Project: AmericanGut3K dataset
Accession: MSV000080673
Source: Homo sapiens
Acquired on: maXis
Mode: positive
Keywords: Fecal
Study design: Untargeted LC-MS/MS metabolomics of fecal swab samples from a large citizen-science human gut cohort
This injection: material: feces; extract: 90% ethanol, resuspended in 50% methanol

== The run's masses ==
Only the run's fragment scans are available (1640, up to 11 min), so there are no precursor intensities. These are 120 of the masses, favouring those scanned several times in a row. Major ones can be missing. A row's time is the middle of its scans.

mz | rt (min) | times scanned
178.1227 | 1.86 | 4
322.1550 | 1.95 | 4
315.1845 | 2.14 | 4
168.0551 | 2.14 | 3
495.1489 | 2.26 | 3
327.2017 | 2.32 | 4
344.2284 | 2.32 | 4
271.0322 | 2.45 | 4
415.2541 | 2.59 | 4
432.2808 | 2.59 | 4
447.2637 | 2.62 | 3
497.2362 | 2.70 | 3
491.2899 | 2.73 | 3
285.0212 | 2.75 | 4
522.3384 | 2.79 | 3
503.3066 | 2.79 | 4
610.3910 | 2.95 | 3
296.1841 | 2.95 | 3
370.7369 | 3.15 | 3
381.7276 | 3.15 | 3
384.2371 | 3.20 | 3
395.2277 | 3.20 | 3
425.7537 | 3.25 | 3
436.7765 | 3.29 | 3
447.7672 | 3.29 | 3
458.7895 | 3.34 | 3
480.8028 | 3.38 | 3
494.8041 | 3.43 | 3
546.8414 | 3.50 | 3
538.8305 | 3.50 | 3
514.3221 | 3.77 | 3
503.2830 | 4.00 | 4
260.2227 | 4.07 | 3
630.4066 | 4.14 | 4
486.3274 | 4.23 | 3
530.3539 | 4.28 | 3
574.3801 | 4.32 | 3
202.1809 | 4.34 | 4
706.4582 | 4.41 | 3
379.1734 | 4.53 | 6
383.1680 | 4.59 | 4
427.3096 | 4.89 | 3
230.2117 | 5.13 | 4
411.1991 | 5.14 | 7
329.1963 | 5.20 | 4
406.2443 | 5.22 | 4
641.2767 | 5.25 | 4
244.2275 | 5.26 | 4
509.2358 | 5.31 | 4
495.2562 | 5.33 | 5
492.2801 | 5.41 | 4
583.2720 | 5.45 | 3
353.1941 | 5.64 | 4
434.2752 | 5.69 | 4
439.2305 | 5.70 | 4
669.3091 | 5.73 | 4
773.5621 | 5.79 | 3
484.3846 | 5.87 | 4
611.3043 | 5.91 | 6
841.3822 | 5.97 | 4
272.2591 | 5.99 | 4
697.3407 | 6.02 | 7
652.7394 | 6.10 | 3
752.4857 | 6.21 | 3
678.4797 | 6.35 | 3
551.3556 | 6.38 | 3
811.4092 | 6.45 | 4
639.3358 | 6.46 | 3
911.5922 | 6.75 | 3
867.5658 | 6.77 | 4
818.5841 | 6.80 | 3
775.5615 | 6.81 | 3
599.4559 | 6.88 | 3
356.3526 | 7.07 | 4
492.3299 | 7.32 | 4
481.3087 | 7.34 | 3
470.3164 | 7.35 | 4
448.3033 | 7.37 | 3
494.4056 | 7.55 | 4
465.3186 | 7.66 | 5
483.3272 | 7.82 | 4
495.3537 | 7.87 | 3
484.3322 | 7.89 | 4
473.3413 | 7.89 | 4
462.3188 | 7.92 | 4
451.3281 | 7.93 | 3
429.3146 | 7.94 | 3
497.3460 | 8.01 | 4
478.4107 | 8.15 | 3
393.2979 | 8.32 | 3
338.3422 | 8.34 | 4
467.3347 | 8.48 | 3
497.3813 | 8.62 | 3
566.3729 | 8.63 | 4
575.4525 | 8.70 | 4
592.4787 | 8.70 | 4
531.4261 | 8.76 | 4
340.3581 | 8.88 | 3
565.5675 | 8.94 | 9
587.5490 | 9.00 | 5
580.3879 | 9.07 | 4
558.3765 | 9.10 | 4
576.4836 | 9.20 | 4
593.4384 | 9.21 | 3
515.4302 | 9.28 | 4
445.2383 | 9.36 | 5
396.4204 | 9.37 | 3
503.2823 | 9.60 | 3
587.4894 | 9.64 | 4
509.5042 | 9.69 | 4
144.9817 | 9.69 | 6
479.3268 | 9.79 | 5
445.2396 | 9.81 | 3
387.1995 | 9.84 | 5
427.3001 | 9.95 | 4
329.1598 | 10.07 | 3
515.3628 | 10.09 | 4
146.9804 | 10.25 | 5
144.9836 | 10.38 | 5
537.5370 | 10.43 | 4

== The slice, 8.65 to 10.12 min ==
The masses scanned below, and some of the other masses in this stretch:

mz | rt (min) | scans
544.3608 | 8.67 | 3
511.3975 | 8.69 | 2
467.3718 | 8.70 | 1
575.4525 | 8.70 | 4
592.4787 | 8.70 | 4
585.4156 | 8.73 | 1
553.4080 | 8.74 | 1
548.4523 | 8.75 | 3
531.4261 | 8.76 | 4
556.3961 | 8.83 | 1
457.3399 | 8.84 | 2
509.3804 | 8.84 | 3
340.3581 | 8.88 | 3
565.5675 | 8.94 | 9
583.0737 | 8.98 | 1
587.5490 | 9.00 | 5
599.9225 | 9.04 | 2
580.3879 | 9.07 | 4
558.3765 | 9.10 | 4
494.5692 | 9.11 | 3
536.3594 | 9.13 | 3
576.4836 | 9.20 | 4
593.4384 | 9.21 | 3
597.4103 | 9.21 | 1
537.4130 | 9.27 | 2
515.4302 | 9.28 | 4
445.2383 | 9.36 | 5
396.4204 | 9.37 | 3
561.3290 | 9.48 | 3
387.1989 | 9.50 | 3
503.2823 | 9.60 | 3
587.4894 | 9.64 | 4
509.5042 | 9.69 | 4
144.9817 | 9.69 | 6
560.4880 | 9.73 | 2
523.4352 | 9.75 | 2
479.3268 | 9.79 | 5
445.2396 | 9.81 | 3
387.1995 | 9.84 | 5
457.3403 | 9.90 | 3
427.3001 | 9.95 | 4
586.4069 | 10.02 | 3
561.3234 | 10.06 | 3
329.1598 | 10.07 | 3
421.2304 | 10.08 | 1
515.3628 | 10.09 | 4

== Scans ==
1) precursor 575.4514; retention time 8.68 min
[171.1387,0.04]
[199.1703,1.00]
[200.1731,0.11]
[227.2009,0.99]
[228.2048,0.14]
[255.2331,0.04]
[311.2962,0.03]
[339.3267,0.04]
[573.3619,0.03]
Tentative composition C32H63O8+. This scan alone may not settle the call.

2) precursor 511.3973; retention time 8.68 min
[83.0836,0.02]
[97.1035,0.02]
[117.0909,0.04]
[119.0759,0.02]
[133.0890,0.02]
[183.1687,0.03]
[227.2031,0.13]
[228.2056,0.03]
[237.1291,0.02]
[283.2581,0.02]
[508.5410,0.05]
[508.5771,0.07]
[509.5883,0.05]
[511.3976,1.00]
Tentative composition C28H56NaO6+. This scan alone may not settle the call.

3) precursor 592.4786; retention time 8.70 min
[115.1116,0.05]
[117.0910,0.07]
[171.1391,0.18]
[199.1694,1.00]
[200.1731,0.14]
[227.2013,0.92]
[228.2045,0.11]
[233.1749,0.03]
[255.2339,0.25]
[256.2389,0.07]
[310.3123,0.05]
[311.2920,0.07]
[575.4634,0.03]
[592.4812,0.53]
Tentative composition C32H66NO8+. This ion alone may not settle the call. Estimated probability 0.79.
Annotated peaks:
  115.1116 = C7H15O+
  117.0910 = C6H13O2+
  199.1694 = C12H23O2+
  227.2013 = C14H27O2+
  311.2920 = C20H39O2+
  592.4812 = C32H66NO8+ precursor

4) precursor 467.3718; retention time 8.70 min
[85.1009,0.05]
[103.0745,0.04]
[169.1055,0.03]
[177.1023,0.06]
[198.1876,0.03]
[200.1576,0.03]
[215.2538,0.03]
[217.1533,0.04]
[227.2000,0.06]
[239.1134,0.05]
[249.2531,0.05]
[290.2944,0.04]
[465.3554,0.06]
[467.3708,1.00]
Tentative composition C26H52NaO5+. This ion alone may not settle the call.

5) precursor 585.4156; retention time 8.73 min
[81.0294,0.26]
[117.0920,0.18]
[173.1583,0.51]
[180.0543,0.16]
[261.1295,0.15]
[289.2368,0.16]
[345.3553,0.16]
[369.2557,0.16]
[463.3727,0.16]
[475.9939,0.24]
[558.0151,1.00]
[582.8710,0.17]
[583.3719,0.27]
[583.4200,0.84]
No formula scored well. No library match.

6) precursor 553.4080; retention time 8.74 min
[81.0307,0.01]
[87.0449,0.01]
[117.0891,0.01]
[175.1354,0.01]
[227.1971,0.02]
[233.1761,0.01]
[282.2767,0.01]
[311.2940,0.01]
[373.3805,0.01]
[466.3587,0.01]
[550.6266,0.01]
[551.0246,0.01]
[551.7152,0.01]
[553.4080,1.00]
Tentative composition C30H58NaO7+. This ion alone may not settle the call.

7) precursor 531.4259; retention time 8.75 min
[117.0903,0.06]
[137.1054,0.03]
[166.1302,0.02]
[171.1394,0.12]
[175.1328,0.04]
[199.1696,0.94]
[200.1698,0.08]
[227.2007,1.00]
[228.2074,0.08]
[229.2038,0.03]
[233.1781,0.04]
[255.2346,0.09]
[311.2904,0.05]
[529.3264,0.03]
Tentative composition C30H59O7+. Estimated probability 0.59.
Annotated peaks:
  117.0903 = C6H13O2+
  175.1328 = C9H19O3+
  199.1696 = C12H23O2+
  227.2007 = C14H27O2+
Candidates for C30H58O7 [M+H]+, with the chance of each:
  CCCCCCCCCCCC(=O)OCCOCCOCCOCCOC(=O)CCCCCCCCC (0.48)
  none of these (0.52)

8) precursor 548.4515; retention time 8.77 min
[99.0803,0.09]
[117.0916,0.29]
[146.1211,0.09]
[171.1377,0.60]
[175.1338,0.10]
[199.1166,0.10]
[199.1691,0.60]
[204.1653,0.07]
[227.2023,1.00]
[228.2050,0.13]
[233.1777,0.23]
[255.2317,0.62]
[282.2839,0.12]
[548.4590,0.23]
Tentative composition C30H62NO7+. This scan alone may not settle the call. Estimated probability 0.81.
Annotated peaks:
  99.0803 = C6H11O+
  117.0916 = C6H13O2+
  171.1377 = C10H19O2+
  199.1691 = C12H23O2+
  233.1777 = C15H23NO+•
  255.2317 = C16H31O2+

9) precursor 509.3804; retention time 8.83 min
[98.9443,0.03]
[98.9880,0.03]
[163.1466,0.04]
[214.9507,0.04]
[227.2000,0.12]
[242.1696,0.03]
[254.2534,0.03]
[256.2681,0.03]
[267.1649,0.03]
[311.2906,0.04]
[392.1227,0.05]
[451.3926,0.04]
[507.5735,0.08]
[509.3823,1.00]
Tentative composition C30H53O6+. This scan alone may not settle the call.

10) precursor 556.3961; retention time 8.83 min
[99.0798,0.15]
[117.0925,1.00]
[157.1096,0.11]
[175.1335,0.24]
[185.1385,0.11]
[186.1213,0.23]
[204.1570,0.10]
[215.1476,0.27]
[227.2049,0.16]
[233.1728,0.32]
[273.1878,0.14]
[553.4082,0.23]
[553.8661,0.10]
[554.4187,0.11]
Tentative composition C34H54NO5+. This scan alone may not settle the call. Much of the strong signal is not assigned to this ion.

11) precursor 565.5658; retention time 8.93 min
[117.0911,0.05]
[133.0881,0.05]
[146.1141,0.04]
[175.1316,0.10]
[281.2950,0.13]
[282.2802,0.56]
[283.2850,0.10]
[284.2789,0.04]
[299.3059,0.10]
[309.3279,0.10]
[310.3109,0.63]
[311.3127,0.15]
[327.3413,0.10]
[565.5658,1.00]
Likely N-[2-(hexadecanoylamino)ethyl]octadecanamide, CCCCCCCCCCCCCCCCCC(=O)NCCNC(=O)CCCCCCCCCCCCCCC or a close isomer (C36H72N2O2, [M+H]+). Estimated probability 0.71.
Annotated peaks:
  117.0911 = C6H13O2+
  281.2950 = C18H37N2+
  282.2802 = C18H36NO+
  299.3059 = C18H39N2O+
  310.3109 = C20H40NO+
  565.5658 = C36H73N2O2+ precursor

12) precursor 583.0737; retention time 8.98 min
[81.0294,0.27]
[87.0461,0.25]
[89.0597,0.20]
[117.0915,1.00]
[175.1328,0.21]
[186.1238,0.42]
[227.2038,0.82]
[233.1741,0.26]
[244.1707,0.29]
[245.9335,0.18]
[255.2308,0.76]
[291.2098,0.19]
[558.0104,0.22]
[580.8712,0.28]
Fragments with one fitting formula: 117.0915 C6H13O2+, 89.0597 C4H9O2+. Often a marker: 89.0597 (polyethylene glycol unit); isomers are possible. No formula scored well. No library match.

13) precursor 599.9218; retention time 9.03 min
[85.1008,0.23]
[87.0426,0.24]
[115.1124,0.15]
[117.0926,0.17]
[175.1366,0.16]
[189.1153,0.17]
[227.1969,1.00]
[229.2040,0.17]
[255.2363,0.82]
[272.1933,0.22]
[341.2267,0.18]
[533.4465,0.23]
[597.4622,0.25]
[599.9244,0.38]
Fragments with one fitting formula: 115.1124 C7H15O+, 85.1008 C6H13+. No formula scored well. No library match.

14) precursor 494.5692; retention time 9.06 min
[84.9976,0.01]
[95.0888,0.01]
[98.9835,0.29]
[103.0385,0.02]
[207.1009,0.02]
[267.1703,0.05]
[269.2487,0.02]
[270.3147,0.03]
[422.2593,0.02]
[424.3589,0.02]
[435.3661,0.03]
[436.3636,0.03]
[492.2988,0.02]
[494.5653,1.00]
Tentative composition C34H72N+. This scan alone may not settle the call.

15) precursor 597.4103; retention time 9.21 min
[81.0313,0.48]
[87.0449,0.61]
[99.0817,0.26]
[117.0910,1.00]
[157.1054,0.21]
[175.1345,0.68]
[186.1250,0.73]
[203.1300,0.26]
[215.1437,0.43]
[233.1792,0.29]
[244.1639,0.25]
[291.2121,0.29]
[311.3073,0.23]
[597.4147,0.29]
Fragments with one fitting formula: 87.0449 C4H7O2+. No formula scored well. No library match.

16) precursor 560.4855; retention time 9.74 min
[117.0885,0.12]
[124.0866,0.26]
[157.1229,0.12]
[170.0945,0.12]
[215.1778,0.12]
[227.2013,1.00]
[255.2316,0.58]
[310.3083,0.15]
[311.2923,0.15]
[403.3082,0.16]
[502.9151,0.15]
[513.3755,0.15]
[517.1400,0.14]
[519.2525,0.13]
Fragments with one fitting formula: 157.1229 C9H17O2+. Candidate ion formulas, none certain: C32H66NO6+ 0.22. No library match.

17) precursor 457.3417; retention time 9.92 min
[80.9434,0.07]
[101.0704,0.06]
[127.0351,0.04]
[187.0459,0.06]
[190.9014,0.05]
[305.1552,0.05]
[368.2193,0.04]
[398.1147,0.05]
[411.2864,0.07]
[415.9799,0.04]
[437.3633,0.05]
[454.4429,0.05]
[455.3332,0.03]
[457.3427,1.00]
Tentative composition C28H45N2O3+. This scan alone may not settle the call.

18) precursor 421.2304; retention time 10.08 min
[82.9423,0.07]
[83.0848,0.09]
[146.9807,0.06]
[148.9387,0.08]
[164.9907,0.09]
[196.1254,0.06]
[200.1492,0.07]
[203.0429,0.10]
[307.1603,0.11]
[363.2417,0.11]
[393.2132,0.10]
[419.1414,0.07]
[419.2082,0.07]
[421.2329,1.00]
Tentative composition C18H39NaO7P+. This scan alone may not settle the call.

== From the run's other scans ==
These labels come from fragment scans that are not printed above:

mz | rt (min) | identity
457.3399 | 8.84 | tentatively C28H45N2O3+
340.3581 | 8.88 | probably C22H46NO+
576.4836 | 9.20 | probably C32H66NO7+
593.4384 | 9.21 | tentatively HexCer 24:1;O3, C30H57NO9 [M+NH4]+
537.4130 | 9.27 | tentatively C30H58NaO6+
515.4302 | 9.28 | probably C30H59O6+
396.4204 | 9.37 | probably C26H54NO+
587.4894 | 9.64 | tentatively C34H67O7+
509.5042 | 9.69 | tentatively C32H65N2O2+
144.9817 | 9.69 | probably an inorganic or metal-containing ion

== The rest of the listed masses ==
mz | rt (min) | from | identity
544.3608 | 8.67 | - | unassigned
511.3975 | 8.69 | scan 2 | tentatively C28H56NaO6+
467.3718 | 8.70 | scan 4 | tentatively C26H52NaO5+
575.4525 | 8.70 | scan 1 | tentatively C32H63O8+
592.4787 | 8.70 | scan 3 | tentatively C32H66NO8+
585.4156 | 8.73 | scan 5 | unassigned
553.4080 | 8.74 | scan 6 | tentatively C30H58NaO7+
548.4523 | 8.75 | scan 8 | tentatively C30H62NO7+
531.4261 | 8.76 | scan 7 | tentatively C30H59O7+
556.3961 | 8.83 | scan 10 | tentatively C34H54NO5+ (the spectrum may be mixed)
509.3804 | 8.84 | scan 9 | tentatively C30H53O6+
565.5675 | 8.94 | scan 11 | likely N-[2-(hexadecanoylamino)ethyl]octadecanamide or an isomer, C36H72N2O2 [M+H]+, usually a lab contaminant
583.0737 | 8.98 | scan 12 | unassigned
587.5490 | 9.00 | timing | probably [M+Na]+ of the molecule that gives 565.5675 (likely N-[2-(hexadecanoylamino)ethyl]octadecanamide or an isomer), usually a lab contaminant
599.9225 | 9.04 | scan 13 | unassigned
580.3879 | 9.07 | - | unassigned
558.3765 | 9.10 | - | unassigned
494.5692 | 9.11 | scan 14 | tentatively C34H72N+
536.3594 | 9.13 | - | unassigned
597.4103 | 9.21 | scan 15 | unassigned
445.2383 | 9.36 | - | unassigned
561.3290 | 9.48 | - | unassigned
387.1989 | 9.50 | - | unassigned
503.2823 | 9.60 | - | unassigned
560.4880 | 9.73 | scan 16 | unassigned
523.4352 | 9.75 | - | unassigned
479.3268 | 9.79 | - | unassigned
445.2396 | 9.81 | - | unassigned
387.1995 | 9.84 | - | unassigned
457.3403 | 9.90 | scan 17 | tentatively C28H45N2O3+
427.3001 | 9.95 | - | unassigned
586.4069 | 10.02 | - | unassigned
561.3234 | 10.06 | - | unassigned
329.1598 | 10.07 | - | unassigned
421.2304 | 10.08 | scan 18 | tentatively C18H39NaO7P+
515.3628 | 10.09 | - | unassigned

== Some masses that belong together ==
- At 8.94 min, 2 masses probably come from one molecule, likely N-[2-(hexadecanoylamino)ethyl]octadecanamide or an isomer (C36H72N2O2), usually a lab contaminant: 565.5675 [M+H]+ and 587.5490 [M+Na]+.